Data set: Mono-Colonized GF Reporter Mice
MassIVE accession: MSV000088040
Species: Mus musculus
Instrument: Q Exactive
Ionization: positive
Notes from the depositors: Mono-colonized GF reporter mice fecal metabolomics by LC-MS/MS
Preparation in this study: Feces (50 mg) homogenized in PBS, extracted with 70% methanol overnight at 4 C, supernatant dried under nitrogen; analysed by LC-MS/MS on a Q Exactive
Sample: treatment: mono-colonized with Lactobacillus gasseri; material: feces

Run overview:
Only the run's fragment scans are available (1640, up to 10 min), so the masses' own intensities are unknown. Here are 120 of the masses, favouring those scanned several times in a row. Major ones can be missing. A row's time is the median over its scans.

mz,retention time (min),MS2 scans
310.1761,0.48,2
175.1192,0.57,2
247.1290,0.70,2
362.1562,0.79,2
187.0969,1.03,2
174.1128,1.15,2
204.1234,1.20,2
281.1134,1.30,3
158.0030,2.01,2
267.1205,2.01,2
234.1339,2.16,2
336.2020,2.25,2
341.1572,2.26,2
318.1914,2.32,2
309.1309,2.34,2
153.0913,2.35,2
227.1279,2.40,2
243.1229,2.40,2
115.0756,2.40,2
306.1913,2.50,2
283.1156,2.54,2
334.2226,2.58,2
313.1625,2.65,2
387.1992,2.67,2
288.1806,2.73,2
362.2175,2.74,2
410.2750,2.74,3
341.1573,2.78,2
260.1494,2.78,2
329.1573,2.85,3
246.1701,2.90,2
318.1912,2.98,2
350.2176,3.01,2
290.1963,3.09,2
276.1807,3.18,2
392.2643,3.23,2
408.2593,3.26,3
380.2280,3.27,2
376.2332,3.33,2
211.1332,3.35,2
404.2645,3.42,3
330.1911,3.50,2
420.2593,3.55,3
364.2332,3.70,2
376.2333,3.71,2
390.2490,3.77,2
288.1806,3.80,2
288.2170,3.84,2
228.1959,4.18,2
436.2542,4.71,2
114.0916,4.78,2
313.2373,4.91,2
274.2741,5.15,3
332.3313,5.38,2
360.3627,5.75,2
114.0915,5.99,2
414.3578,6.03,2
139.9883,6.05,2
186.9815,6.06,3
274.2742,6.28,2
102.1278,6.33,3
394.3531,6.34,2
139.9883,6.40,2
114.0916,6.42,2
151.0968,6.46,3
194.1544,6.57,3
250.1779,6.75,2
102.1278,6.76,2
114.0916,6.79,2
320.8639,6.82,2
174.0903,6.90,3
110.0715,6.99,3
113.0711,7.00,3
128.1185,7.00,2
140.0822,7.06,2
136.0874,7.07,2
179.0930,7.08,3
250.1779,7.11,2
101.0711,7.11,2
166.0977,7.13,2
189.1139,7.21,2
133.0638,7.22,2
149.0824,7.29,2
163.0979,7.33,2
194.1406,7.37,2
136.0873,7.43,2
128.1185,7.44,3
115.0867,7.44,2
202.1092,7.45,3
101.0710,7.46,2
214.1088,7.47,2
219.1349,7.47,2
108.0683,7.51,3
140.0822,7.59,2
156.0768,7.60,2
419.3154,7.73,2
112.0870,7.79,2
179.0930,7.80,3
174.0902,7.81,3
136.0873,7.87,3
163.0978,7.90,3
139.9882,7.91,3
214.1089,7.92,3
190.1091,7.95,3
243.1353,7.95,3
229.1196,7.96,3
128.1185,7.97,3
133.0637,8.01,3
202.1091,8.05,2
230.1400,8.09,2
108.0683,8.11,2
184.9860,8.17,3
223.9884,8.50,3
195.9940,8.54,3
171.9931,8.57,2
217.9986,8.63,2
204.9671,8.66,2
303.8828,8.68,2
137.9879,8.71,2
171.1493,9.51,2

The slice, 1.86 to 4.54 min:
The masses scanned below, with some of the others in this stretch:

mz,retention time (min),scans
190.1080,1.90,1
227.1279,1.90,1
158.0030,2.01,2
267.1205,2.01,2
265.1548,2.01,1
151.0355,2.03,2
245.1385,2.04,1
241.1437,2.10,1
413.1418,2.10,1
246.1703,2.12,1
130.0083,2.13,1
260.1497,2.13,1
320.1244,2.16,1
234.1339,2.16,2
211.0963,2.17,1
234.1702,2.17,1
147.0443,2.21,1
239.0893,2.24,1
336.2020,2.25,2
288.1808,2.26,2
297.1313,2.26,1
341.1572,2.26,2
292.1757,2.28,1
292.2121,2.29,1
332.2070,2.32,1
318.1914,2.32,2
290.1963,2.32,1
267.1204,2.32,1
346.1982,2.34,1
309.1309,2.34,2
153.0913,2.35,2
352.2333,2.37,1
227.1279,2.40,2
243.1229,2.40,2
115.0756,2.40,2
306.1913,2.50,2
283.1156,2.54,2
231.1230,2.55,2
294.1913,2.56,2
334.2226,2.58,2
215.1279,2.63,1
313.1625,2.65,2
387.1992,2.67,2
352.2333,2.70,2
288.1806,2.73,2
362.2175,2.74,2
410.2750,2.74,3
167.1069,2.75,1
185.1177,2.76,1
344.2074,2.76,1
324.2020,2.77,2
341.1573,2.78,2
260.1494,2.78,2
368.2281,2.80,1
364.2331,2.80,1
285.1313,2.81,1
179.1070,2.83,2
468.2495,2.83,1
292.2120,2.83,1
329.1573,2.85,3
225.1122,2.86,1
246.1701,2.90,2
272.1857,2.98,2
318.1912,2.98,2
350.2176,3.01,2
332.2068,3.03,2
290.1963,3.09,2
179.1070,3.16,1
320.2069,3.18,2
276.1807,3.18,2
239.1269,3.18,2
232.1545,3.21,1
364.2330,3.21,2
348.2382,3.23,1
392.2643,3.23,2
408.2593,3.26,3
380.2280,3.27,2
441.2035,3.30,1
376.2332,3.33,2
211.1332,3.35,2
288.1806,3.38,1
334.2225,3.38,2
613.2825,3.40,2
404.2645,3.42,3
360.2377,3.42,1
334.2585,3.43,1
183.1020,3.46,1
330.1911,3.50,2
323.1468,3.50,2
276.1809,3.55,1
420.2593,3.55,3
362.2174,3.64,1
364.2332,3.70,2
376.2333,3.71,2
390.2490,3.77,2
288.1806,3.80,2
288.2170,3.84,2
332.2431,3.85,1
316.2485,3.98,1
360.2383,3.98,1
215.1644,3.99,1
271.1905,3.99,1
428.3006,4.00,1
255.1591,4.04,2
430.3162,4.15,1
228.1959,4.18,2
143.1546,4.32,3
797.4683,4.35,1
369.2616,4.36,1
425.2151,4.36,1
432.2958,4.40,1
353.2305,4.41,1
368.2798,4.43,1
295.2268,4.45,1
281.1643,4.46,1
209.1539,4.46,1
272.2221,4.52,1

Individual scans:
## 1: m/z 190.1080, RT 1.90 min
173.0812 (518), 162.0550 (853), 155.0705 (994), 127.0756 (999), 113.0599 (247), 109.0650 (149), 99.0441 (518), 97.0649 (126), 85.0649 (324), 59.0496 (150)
C8H16NO4+; most likely C8H12O4 as [M+NH4]+. No structure assigned. (p = 0.96).
Peak formulas, by exact mass: m/z 173.0812 C8H13O4+ (NH3 lost); m/z 155.0705 C8H11O3+ (H2O + NH3 lost); m/z 127.0756 C7H11O2+ (CH5NO2 lost); m/z 113.0599 C6H9O2+ (C2H7NO2 lost); m/z 109.0650 C7H9O+; m/z 99.0441 C5H7O2+ (C3H9NO2 lost); m/z 97.0649 C6H9O+ (C2H7NO3 lost); m/z 85.0649 C5H9O+; m/z 59.0496 C3H7O+

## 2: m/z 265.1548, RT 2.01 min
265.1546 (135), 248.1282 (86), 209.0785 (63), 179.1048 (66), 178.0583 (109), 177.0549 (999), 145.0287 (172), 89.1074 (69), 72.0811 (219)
C14H20N2O3, [M+H]+: Feruloylputrescine or an isomer (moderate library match). COc1cc(C=CC(=O)NCCCCN)ccc1O.
Peak formulas, by exact mass: m/z 265.1546 C14H21N2O3+ (precursor); m/z 248.1282 C14H18NO3+ (NH3 lost); m/z 177.0549 C10H9O3+ (C4H12N2 lost); m/z 145.0287 C9H5O2+; m/z 89.1074 C4H13N2+; m/z 72.0811 C4H10N+

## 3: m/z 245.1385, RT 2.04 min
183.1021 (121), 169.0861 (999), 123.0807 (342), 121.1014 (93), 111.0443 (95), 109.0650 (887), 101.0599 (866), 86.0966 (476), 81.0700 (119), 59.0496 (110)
Small ions: 121.1014 C9H13+, 111.0443 C6H7O2+, 109.0650 C7H9O+, 101.0599 C5H9O2+, 86.0966 C5H12N+, 81.0700 C6H9+, 59.0496 C3H7O+. Possible markers: 86.0966 (leucine or isoleucine immonium).

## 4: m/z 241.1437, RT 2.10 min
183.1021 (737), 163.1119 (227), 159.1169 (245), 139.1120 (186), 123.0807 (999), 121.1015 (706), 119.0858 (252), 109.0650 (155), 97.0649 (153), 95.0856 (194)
C13H21O4+; most likely C13H20O4 as [M+H]+. No structure assigned. (p = 0.93).
Peak formulas, by exact mass: m/z 183.1021 C10H15O3+ (C3H6O lost); m/z 163.1119 C11H15O+ (C2H6O3 lost); m/z 159.1169 C12H15+; m/z 139.1120 C9H15O+; m/z 121.1015 C9H13+; m/z 119.0858 C9H11+; m/z 109.0650 C7H9O+; m/z 97.0649 C6H9O+; m/z 95.0856 C7H11+

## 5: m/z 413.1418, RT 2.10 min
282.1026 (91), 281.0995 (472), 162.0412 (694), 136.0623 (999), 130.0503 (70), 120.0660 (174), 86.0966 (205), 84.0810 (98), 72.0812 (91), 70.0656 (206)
Likely N6-Threonylcarbamoyladenosine, CC(O)C(NC(=O)Nc1ncnc2c1ncn2C1OC(CO)C(O)C1O)C(=O)O (C15H20N6O8, [M+H]+). (p = 0.71). Class: Purine nucleosides.
Peak formulas, by exact mass: m/z 281.0995 C10H13N6O4+ (*n1cnc2c(NC(=O)NC(C(=O)O)C(C)O)ncnc21); m/z 162.0412 C6H4N5O+; m/z 136.0623 C5H6N5+ protonated adenine; m/z 130.0503 C5H8NO3+; m/z 120.0660 C4H10NO3+ (*NC(C(=O)O)C(C)O); m/z 86.0966 C5H12N+; m/z 84.0810 C5H10N+; m/z 72.0812 C4H10N+; m/z 70.0656 C4H8N+
Candidates for C15H20N6O8 [M+H]+, with the chance of each: N6-Threonylcarbamoyladenosine, CC(O)C(NC(=O)Nc1ncnc2c1ncn2C1OC(CO)C(O)C1O)C(=O)O (0.71); none of these (0.29)

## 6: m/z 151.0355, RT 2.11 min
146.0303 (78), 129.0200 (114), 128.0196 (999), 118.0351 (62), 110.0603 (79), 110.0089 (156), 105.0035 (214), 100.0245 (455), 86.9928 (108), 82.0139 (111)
Probably not a sample metabolite as such: magnesium adduct ion, MgC5H7N2O2+. (p = 0.79)

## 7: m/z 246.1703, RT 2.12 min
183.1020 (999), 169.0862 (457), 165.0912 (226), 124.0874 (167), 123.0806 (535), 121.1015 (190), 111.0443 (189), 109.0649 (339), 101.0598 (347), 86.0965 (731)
Best ion formula, uncertain: C12H24NO4+. (p = 0.82).
Peak formulas, by exact mass: m/z 183.1020 C10H15O3+; m/z 169.0862 C9H13O3+; m/z 165.0912 C10H13O2+; m/z 121.1015 C9H13+; m/z 111.0443 C6H7O2+; m/z 109.0649 C7H9O+; m/z 101.0598 C5H9O2+

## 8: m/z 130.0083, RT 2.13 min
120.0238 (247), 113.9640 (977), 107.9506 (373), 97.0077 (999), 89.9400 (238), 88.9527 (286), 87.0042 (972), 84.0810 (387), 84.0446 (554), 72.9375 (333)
Not annotated.

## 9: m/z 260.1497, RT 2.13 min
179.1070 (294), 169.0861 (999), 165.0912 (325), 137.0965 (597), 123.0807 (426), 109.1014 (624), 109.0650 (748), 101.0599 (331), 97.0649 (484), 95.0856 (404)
Ion formula C12H22NO5+; adduct and structure open. (p = 1.00).
Peak formulas, by exact mass: m/z 179.1070 C11H15O2+; m/z 169.0861 C9H13O3+ (C3H9NO2 lost); m/z 165.0912 C10H13O2+; m/z 137.0965 C9H13O+; m/z 109.1014 C8H13+; m/z 109.0650 C7H9O+; m/z 101.0599 C5H9O2+; m/z 97.0649 C6H9O+; m/z 95.0856 C7H11+

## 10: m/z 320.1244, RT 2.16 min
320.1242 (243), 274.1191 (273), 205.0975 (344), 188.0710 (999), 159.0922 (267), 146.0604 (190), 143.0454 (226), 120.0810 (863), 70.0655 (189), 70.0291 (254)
Tentatively aspartyltryptophan, NC(CC(=O)O)C(=O)NC(Cc1c[nH]c2ccccc12)C(=O)O or a related isomer (C15H17N3O5, [M+H]+). (p = 0.51).
Peak formulas, by exact mass: m/z 320.1242 C15H18N3O5+ (precursor); m/z 274.1191 C14H16N3O3+ (CH2O2 lost); m/z 205.0975 C11H13N2O2+; m/z 188.0710 C11H10NO2+; m/z 159.0922 C10H11N2+; m/z 146.0604 C9H8NO+; m/z 143.0454 C5H7N2O3+; m/z 120.0810 C8H10N+; m/z 70.0655 C4H8N+; m/z 70.0291 C3H4NO+
Candidates for C15H17N3O5 [M+H]+, with the chance of each: aspartyltryptophan, NC(CC(=O)O)C(=O)NC(Cc1c[nH]c2ccccc12)C(=O)O (0.34); NC(CC(=O)NC(Cc1c[nH]c2ccccc12)C(=O)O)C(=O)O (0.03); none of these (0.63)

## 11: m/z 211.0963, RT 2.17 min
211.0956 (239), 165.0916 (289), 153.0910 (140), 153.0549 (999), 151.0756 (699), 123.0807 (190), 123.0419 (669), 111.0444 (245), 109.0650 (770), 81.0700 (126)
C11H15O4+; most likely C11H14O4 as [M+H]+. No structure assigned. (p = 0.94).
Peak formulas, by exact mass: m/z 211.0956 C11H15O4+ (precursor); m/z 165.0916 C10H13O2+ (CH2O2 lost); m/z 153.0910 C9H13O2+ (C2H2O2 lost); m/z 153.0549 C8H9O3+ (C3H6O lost); m/z 151.0756 C9H11O2+ (C2H4O2 lost); m/z 111.0444 C6H7O2+; m/z 109.0650 C7H9O+; m/z 81.0700 C6H9+

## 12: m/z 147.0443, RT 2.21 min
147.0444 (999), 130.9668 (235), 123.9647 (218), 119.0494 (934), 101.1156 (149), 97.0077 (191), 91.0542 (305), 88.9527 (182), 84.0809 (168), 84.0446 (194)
Precursor loses CO to 119.0494. Small ions: 91.0542 C7H7+, 84.0809 C5H10N+, 84.0446 C4H6NO+. Possible markers: 91.0542 (benzyl or tropylium), 84.0809 (lysine or pipecolate immonium), 84.0446 (glutamate or glutamine fragment).

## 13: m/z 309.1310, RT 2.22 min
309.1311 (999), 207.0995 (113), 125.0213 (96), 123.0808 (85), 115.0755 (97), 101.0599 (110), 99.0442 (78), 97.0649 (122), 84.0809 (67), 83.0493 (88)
Small ions: 115.0755 C6H11O2+, 101.0599 C5H9O2+, 99.0442 C5H7O2+, 97.0649 C6H9O+, 84.0809 C5H10N+, 83.0493 C5H7O+. Possible markers: 84.0809 (lysine or pipecolate immonium).

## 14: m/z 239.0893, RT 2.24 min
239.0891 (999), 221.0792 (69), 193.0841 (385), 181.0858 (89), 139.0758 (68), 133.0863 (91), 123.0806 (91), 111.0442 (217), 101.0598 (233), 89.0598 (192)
Best ion formula, uncertain: C10H16NaO5+. A better scan would help confirm this. (p = 0.73).
Peak formulas, by exact mass: m/z 239.0891 C10H16NaO5+ (precursor); m/z 221.0792 C10H14NaO4+ (H2O lost); m/z 193.0841 C9H14NaO3+ (CH2O2 lost); m/z 181.0858 C10H13O3+; m/z 139.0758 C8H11O2+; m/z 133.0863 C6H13O3+; m/z 111.0442 C6H7O2+; m/z 101.0598 C5H9O2+; m/z 89.0598 C4H9O2+

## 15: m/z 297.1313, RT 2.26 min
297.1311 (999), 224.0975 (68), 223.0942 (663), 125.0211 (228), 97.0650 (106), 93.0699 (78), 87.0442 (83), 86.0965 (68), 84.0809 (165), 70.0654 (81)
Small ions: 97.0650 C6H9O+, 93.0699 C7H9+, 87.0442 C4H7O2+, 86.0965 C5H12N+, 84.0809 C5H10N+, 70.0654 C4H8N+. Possible markers: 84.0809 (lysine or pipecolate immonium).

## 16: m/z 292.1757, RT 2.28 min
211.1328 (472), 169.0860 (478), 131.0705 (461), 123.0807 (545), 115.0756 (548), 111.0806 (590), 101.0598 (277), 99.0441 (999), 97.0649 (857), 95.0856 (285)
Best ion formula, uncertain: C13H26NO6+. (p = 0.58).
Peak formulas, by exact mass: m/z 211.1328 C12H19O3+; m/z 131.0705 C6H11O3+; m/z 115.0756 C6H11O2+; m/z 111.0806 C7H11O+; m/z 101.0598 C5H9O2+; m/z 99.0441 C5H7O2+; m/z 97.0649 C6H9O+; m/z 95.0856 C7H11+

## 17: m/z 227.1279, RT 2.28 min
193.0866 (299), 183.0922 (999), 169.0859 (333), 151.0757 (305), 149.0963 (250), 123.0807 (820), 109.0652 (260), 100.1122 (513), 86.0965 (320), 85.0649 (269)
Small ions: 149.0963 C10H13O+, 109.0652 C7H9O+, 86.0965 C5H12N+, 85.0649 C5H9O+. Possible markers: 86.0965 (leucine or isoleucine immonium).

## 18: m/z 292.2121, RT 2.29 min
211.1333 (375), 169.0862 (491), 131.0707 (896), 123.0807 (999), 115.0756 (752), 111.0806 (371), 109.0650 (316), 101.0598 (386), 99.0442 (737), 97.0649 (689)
Best ion formula, uncertain: C14H30NO5+. Another ion of the same compound would help confirm this. (p = 0.54).
Peak formulas, by exact mass: m/z 211.1333 C12H19O3+; m/z 131.0707 C6H11O3+; m/z 115.0756 C6H11O2+; m/z 111.0806 C7H11O+; m/z 109.0650 C7H9O+; m/z 101.0598 C5H9O2+; m/z 99.0442 C5H7O2+; m/z 97.0649 C6H9O+

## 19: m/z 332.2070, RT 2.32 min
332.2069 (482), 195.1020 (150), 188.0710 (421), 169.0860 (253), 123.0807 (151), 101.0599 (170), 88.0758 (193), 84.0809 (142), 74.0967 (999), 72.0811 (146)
Best ion formula, uncertain: C16H30NO6+. A better scan would help confirm this. (p = 0.79).
Peak formulas, by exact mass: m/z 332.2069 C16H30NO6+ (precursor); m/z 169.0860 C9H13O3+; m/z 101.0599 C5H9O2+; m/z 88.0758 C4H10NO+; m/z 84.0809 C5H10N+; m/z 74.0967 C4H12N+; m/z 72.0811 C4H10N+

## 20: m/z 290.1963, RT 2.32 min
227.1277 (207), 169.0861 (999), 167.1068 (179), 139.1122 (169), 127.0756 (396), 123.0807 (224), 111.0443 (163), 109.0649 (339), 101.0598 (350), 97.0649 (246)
Best ion formula, uncertain: C14H28NO5+. (p = 0.55).
Peak formulas, by exact mass: m/z 227.1277 C12H19O4+; m/z 139.1122 C9H15O+; m/z 127.0756 C7H11O2+; m/z 111.0443 C6H7O2+; m/z 109.0649 C7H9O+; m/z 101.0598 C5H9O2+; m/z 97.0649 C6H9O+

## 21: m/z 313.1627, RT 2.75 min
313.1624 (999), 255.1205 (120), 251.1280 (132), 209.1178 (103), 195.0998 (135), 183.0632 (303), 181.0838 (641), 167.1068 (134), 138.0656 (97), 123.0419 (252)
Best ion formula, uncertain: C14H26NaO6+. (p = 0.61).
Peak formulas, by exact mass: m/z 313.1624 C14H26NaO6+ (precursor); m/z 255.1205 C11H20NaO5+ (C3H6O lost); m/z 209.1178 C12H17O3+; m/z 195.0998 C9H16NaO3+; m/z 183.0632 C7H12NaO4+; m/z 181.0838 C8H14NaO3+; m/z 167.1068 C10H15O2+; m/z 123.0419 C5H8NaO2+

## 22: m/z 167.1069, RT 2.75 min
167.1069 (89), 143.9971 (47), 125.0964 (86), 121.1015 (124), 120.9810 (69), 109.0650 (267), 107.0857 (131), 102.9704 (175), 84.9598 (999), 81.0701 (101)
C10H15O2+; most likely C10H14O2 as [M+H]+. No structure assigned. Some main peaks are unassigned, so the spectrum may be mixed.

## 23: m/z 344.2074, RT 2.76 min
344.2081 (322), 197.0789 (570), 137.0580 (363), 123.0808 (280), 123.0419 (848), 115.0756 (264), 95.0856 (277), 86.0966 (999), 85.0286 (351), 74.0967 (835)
Best ion formula, uncertain: C17H30NO6+. A better scan would help confirm this. (p = 0.85).
Peak formulas, by exact mass: m/z 344.2081 C17H30NO6+ (precursor); m/z 115.0756 C6H11O2+; m/z 95.0856 C7H11+; m/z 86.0966 C5H12N+; m/z 85.0286 C4H5O2+; m/z 74.0967 C4H12N+

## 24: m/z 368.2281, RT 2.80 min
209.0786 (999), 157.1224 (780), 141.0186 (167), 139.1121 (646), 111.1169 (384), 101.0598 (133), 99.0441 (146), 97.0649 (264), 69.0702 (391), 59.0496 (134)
C16H34NO8+; most likely C16H30O8 as [M+NH4]+. No structure assigned. A better scan would help confirm this. (p = 0.73).
Peak formulas, by exact mass: m/z 157.1224 C9H17O2+; m/z 141.0186 C6H5O4+; m/z 139.1121 C9H15O+; m/z 111.1169 C8H15+; m/z 101.0598 C5H9O2+; m/z 99.0441 C5H7O2+; m/z 97.0649 C6H9O+; m/z 69.0702 C5H9+; m/z 59.0496 C3H7O+

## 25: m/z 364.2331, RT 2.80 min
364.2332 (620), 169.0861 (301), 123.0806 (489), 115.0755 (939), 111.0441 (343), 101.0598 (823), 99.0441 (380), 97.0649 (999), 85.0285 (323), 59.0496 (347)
C17H34NO7+; most likely C17H30O7 as [M+NH4]+. No structure assigned. (p = 0.89).
Peak formulas, by exact mass: m/z 364.2332 C17H34NO7+ (precursor); m/z 169.0861 C9H13O3+; m/z 115.0755 C6H11O2+; m/z 111.0441 C6H7O2+; m/z 101.0598 C5H9O2+; m/z 99.0441 C5H7O2+; m/z 97.0649 C6H9O+; m/z 85.0285 C4H5O2+; m/z 59.0496 C3H7O+

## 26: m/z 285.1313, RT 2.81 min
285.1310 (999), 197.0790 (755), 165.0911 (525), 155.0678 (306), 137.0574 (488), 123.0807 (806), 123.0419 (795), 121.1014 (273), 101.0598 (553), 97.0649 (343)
Best ion formula, uncertain: C12H22NaO6+. A better scan would help confirm this. (p = 0.69).
Peak formulas, by exact mass: m/z 285.1310 C12H22NaO6+ (precursor); m/z 197.0790 C8H14NaO4+ (C4H8O2 lost); m/z 165.0911 C10H13O2+; m/z 155.0678 C6H12NaO3+; m/z 137.0574 C6H10NaO2+; m/z 123.0419 C5H8NaO2+; m/z 121.1014 C9H13+; m/z 101.0598 C5H9O2+; m/z 97.0649 C6H9O+

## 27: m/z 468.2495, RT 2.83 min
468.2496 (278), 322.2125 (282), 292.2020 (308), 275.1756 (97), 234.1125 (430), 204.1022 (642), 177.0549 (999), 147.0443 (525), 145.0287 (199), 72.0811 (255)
Tentatively COc1cc(C=CC(=O)NCCCCN(CCCN)C(=O)C=Cc2ccc(O)cc2)ccc1O or a related isomer (C26H33N3O5, [M+H]+). (p = 0.53).
Peak formulas, by exact mass: m/z 468.2496 C26H34N3O5+ (precursor); m/z 322.2125 C17H28N3O3+; m/z 292.2020 C16H26N3O2+; m/z 275.1756 C16H23N2O2+; m/z 234.1125 C13H16NO3+; m/z 204.1022 C12H14NO2+; m/z 177.0549 C10H9O3+; m/z 147.0443 C9H7O2+; m/z 145.0287 C9H5O2+; m/z 72.0811 C4H10N+
Candidates for C26H33N3O5 [M+H]+, with the chance of each: COc1cc(C=CC(=O)NCCCCN(CCCN)C(=O)C=Cc2ccc(O)cc2)ccc1O (0.12); COc1cc(C=CC(=O)NCCCCNCCCNC(=O)C=Cc2ccc(O)cc2)ccc1O (0.11); COc1cc(C=CC(=O)N(CCCCN)CCCNC(=O)C=Cc2ccc(O)cc2)ccc1O (0.10); COc1cc(C=CC(=O)NCCCNCCCCNC(=O)C=Cc2ccc(O)cc2)ccc1O (0.05); none of these (0.62)

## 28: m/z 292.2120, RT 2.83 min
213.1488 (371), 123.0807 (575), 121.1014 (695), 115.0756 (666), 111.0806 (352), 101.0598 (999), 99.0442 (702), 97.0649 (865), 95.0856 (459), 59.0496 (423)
C14H30NO5+; most likely C14H26O5 as [M+NH4]+. No structure assigned. (p = 0.78).
Peak formulas, by exact mass: m/z 213.1488 C12H21O3+; m/z 121.1014 C9H13+; m/z 115.0756 C6H11O2+; m/z 111.0806 C7H11O+; m/z 101.0598 C5H9O2+; m/z 99.0442 C5H7O2+; m/z 97.0649 C6H9O+; m/z 95.0856 C7H11+; m/z 59.0496 C3H7O+

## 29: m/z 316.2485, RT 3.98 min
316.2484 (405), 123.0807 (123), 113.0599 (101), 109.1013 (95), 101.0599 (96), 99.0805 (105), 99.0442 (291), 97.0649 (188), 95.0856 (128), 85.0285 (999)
Lipid: CAR 10:0 (C17H33NO4, [M+H]+). The spectrum gives chain length, not branching or attachment site.
Peak formulas, by exact mass: m/z 316.2484 C17H34NO4+ (precursor); m/z 113.0599 C6H9O2+; m/z 109.1013 C8H13+; m/z 101.0599 C5H9O2+; m/z 99.0805 C6H11O+; m/z 99.0442 C5H7O2+; m/z 97.0649 C6H9O+; m/z 95.0856 C7H11+; m/z 85.0285 C4H5O2+

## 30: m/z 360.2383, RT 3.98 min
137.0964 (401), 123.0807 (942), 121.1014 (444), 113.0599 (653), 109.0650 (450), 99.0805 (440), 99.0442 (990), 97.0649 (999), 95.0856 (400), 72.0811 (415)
Ion formula C18H34NO6+; adduct and structure open. (p = 0.93).
Peak formulas, by exact mass: m/z 137.0964 C9H13O+; m/z 121.1014 C9H13+; m/z 113.0599 C6H9O2+; m/z 109.0650 C7H9O+; m/z 99.0805 C6H11O+; m/z 99.0442 C5H7O2+; m/z 97.0649 C6H9O+; m/z 95.0856 C7H11+

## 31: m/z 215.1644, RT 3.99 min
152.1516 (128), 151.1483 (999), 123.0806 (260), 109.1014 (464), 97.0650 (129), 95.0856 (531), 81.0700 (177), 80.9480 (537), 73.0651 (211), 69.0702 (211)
C12H23O3+; most likely C12H22O3 as [M+H]+. No structure assigned. (p = 0.98).
Peak formulas, by exact mass: m/z 151.1483 C11H19+ (CH2O2 + H2O lost); m/z 109.1014 C8H13+; m/z 97.0650 C6H9O+; m/z 95.0856 C7H11+; m/z 81.0700 C6H9+; m/z 73.0651 C4H9O+; m/z 69.0702 C5H9+

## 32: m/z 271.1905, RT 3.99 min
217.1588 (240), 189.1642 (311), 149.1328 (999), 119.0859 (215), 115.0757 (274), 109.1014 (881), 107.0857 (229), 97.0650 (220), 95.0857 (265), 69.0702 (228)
Ion formula C15H27O4+; adduct and structure open. (p = 1.00).
Peak formulas, by exact mass: m/z 217.1588 C15H21O+ (3 H2O lost); m/z 189.1642 C14H21+; m/z 149.1328 C11H17+; m/z 119.0859 C9H11+; m/z 115.0757 C6H11O2+; m/z 109.1014 C8H13+; m/z 107.0857 C8H11+; m/z 97.0650 C6H9O+; m/z 95.0857 C7H11+; m/z 69.0702 C5H9+

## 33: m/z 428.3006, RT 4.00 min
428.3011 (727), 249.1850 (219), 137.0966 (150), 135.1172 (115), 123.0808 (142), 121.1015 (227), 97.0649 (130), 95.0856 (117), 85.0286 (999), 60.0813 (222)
Lipid: CAR 16:2;O2 (C23H41NO6, [M+H]+). The places of the oxygens and of any double bond are not determined.
Peak formulas, by exact mass: m/z 428.3011 C23H42NO6+ (precursor); m/z 249.1850 C16H25O2+; m/z 137.0966 C9H13O+; m/z 135.1172 C10H15+; m/z 121.1015 C9H13+; m/z 97.0649 C6H9O+; m/z 95.0856 C7H11+; m/z 85.0286 C4H5O2+; m/z 60.0813 C3H10N+

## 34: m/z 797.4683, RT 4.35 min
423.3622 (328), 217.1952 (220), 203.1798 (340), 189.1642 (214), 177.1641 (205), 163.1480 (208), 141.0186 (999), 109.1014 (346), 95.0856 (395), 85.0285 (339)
Tentatively Soyasaponin III, CC1(C)CC(O)C2(C)CCC3(C)C(=CCC4C5(C)CCC(OC6OC(C(=O)O)C(O)C(O)C6OC6OC(CO)C(O)C(O)C6O)C(C)(CO)C5CCC43C)C2C1 or a related isomer (C42H68O14, [M+H]+). (p = 0.52).
Peak formulas, by exact mass: m/z 423.3622 C30H47O+; m/z 217.1952 C16H25+; m/z 203.1798 C15H23+; m/z 189.1642 C14H21+; m/z 177.1641 C13H21+; m/z 163.1480 C12H19+; m/z 141.0186 C6H5O4+; m/z 109.1014 C8H13+; m/z 95.0856 C7H11+; m/z 85.0285 C4H5O2+
Candidates for C42H68O14 [M+H]+, with the chance of each: Soyasaponin III, CC1(C)CC(O)C2(C)CCC3(C)C(=CCC4C5(C)CCC(OC6OC(C(=O)O)C(O)C(O)C6OC6OC(CO)C(O)C(O)C6O)C(C)(CO)C5CCC43C)C2C1 (0.29); none of these (0.71)

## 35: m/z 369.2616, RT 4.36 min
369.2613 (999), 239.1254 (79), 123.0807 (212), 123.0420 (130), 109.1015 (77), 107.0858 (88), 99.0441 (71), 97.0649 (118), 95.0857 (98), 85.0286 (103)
Small ions: 109.1015 C8H13+, 107.0858 C8H11+, 97.0649 C6H9O+, 95.0857 C7H11+, 85.0286 C4H5O2+.

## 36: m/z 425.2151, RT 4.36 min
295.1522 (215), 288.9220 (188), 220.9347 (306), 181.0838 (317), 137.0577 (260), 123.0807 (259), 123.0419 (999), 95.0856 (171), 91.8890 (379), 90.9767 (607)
C20H34NaO8+; most likely C20H34O8 as [M+Na]+. No structure assigned. (p = 0.80).
Peak formulas, by exact mass: m/z 295.1522 C14H24NaO5+; m/z 181.0838 C8H14NaO3+; m/z 137.0577 C6H10NaO2+; m/z 123.0419 C5H8NaO2+; m/z 95.0856 C7H11+

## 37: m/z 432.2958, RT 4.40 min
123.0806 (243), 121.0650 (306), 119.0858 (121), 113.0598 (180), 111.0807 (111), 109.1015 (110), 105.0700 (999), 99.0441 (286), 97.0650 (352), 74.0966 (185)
C22H42NO7+; most likely C22H38O7 as [M+NH4]+. No structure assigned. A better scan would help confirm this. (p = 0.80).
Peak formulas, by exact mass: m/z 121.0650 C8H9O+; m/z 119.0858 C9H11+; m/z 113.0598 C6H9O2+; m/z 111.0807 C7H11O+; m/z 109.1015 C8H13+; m/z 105.0700 C8H9+; m/z 99.0441 C5H7O2+; m/z 97.0650 C6H9O+

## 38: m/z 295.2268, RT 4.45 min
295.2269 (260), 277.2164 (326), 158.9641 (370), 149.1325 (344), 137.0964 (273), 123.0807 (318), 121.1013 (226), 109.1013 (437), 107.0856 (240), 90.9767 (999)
Ion formula C18H31O3+; adduct and structure open. (p = 0.99).
Peak formulas, by exact mass: m/z 295.2269 C18H31O3+ (precursor); m/z 277.2164 C18H29O2+ (H2O lost); m/z 149.1325 C11H17+; m/z 137.0964 C9H13O+; m/z 121.1013 C9H13+; m/z 109.1013 C8H13+; m/z 107.0856 C8H11+

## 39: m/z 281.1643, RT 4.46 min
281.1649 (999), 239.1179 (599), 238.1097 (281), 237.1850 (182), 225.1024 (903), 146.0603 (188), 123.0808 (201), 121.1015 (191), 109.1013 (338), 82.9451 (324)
Best ion formula, uncertain: C18H21N2O+. (p = 0.74).
Peak formulas, by exact mass: m/z 281.1649 C18H21N2O+ (precursor); m/z 239.1179 C15H15N2O+ (C3H6 lost); m/z 238.1097 C15H14N2O+•; m/z 225.1024 C14H13N2O+ (C4H8 lost); m/z 146.0603 C9H8NO+; m/z 121.1015 C9H13+; m/z 109.1013 C8H13+

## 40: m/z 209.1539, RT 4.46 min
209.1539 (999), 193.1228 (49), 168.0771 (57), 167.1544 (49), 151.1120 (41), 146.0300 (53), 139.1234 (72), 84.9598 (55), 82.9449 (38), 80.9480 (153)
Ion formula C13H21O2+; adduct and structure open. A better scan would help confirm this.

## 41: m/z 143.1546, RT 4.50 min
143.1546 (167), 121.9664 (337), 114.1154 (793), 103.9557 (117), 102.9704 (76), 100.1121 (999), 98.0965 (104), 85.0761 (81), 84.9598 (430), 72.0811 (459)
C8H19N2+; most likely C8H18N2 as [M+H]+. No structure assigned. (p = 0.74).
Peak formulas, by exact mass: m/z 143.1546 C8H19N2+ (precursor); m/z 100.1121 C6H14N+ (C2H5N lost); m/z 98.0965 C6H12N+ (C2H7N lost); m/z 85.0761 C4H9N2+ (C4H10 lost); m/z 72.0811 C4H10N+ (C4H9N lost)

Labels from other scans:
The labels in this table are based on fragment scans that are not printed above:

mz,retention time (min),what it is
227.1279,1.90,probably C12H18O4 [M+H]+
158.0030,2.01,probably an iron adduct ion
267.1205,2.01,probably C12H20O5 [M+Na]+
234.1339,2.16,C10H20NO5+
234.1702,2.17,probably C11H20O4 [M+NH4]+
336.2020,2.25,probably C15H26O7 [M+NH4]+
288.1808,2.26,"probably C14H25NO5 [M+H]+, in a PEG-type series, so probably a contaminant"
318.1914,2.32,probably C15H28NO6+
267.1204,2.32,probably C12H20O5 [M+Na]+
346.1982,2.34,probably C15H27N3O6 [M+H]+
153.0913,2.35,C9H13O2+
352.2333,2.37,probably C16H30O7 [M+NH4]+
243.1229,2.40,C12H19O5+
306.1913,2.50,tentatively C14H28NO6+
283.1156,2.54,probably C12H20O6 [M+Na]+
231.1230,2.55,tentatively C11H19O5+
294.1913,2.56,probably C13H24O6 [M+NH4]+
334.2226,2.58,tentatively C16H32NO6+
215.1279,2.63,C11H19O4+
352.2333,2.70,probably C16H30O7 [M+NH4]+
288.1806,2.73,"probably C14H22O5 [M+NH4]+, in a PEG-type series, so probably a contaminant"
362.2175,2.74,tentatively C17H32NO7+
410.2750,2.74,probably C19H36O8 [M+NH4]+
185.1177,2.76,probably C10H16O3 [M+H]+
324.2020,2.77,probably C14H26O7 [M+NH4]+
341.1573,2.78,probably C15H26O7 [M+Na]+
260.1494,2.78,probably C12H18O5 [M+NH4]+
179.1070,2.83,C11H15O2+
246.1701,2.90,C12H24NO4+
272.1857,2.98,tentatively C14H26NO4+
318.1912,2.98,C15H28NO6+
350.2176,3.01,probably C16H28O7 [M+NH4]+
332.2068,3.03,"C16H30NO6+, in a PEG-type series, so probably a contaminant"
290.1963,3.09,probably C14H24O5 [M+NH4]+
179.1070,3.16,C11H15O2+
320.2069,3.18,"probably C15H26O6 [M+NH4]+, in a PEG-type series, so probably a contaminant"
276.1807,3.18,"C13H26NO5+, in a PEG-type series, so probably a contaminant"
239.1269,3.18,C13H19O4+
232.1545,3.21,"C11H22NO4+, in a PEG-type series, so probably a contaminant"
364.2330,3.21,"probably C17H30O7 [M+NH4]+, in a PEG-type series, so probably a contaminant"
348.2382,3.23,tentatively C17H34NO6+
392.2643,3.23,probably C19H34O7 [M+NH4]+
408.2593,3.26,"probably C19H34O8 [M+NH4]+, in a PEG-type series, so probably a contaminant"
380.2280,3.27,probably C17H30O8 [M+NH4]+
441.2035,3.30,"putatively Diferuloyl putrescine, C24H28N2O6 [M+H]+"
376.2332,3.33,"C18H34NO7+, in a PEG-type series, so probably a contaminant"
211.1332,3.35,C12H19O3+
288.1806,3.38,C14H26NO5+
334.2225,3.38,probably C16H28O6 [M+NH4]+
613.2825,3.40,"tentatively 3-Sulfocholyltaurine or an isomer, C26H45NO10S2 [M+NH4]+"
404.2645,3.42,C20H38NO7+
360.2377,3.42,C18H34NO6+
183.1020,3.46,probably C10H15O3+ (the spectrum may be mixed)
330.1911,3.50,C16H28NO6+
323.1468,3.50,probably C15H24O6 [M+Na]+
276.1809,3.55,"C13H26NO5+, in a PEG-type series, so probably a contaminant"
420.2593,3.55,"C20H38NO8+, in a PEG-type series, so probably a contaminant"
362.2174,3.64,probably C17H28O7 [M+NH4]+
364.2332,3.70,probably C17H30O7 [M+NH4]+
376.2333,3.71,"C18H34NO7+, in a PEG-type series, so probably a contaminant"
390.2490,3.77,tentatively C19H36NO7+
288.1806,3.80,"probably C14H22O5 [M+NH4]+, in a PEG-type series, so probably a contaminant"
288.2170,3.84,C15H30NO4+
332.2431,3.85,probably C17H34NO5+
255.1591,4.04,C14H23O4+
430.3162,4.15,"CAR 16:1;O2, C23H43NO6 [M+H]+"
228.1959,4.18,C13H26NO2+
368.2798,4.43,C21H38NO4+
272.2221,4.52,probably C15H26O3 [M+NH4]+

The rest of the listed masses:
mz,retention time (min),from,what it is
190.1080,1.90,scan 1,probably C8H12O4 [M+NH4]+
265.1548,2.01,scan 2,"tentatively Feruloylputrescine or an isomer, C14H20N2O3 [M+H]+"
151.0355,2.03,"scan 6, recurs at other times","probably a magnesium adduct ion (perhaps background, or a peak's tail)"
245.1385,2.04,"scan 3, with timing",probably [M+H]+ of the molecule that gives 267.1205 (C12H20O5)
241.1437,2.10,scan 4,probably C13H20O4 [M+H]+
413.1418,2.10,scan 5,"likely N6-Threonylcarbamoyladenosine, C15H20N6O8 [M+H]+"
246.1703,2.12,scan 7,tentatively C12H24NO4+
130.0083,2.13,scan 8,unassigned
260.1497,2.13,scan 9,C12H22NO5+
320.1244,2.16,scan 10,"tentatively aspartyltryptophan or an isomer, C15H17N3O5 [M+H]+"
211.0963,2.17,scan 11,probably C11H14O4 [M+H]+
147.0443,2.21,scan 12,unassigned
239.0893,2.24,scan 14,tentatively C10H16NaO5+
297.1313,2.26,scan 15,unassigned
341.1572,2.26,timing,probably [M+Na]+ of the molecule that gives 336.2020 (C15H26O7)
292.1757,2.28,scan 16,tentatively C13H26NO6+
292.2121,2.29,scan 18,tentatively C14H30NO5+
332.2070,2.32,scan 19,"tentatively C16H30NO6+, in a PEG-type series, so probably a contaminant"
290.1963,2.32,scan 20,tentatively C14H28NO5+
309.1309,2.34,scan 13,unassigned
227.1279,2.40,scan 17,unassigned
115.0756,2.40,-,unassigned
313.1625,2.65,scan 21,tentatively C14H26NaO6+
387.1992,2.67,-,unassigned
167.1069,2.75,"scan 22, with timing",probably [M+H-H2O]+ of the molecule that gives 185.1177 (C10H16O3)
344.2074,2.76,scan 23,tentatively C17H30NO6+
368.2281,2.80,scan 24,probably C16H30O8 [M+NH4]+
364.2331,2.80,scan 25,probably C17H30O7 [M+NH4]+
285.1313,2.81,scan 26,tentatively C12H22NaO6+
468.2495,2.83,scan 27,"tentatively COc1cc(C=CC(=O)NCCCCN(CCCN)C(=O)C=Cc2ccc(O)cc2)ccc1O or an isomer, C26H33N3O5 [M+H]+"
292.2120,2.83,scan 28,probably C14H26O5 [M+NH4]+
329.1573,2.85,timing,probably [M+Na]+ of the molecule that gives 324.2020 (C14H26O7)
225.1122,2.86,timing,probably [M+H-H2O]+ of the molecule that gives 260.1494 (C12H18O5)
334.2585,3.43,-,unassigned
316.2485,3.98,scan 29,"CAR 10:0, C17H33NO4 [M+H]+"
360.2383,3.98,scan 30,C18H34NO6+
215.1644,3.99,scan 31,probably C12H22O3 [M+H]+
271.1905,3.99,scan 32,C15H27O4+
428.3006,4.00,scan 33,"CAR 16:2;O2, C23H41NO6 [M+H]+"
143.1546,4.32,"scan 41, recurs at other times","probably C8H18N2 [M+H]+ (perhaps background, or a peak's tail)"
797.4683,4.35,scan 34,"tentatively Soyasaponin III or an isomer, C42H68O14 [M+H]+"
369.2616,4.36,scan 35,unassigned
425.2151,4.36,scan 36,probably C20H34O8 [M+Na]+
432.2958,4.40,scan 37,probably C22H38O7 [M+NH4]+
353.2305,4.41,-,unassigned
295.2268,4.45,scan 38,C18H31O3+
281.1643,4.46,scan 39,tentatively C18H21N2O+
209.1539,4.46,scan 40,probably C13H21O2+

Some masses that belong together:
- At 2.01 min, 2 masses probably come from one molecule, C12H20O5: 267.1205 [M+Na]+ and 245.1385 [M+H]+.
- At 2.25 min, 2 masses probably come from one molecule, C15H26O7: 336.2020 [M+NH4]+ and 341.1572 [M+Na]+.
- At 2.76 min, 2 masses probably come from one molecule, C10H16O3: 185.1177 [M+H]+ and 167.1069 [M+H-H2O]+.
- At 2.77 min, 2 masses probably come from one molecule, C14H26O7: 324.2020 [M+NH4]+ and 329.1573 [M+Na]+.
- At 2.78 min, 2 masses probably come from one molecule, C12H18O5: 260.1494 [M+NH4]+ and 225.1122 [M+H-H2O]+.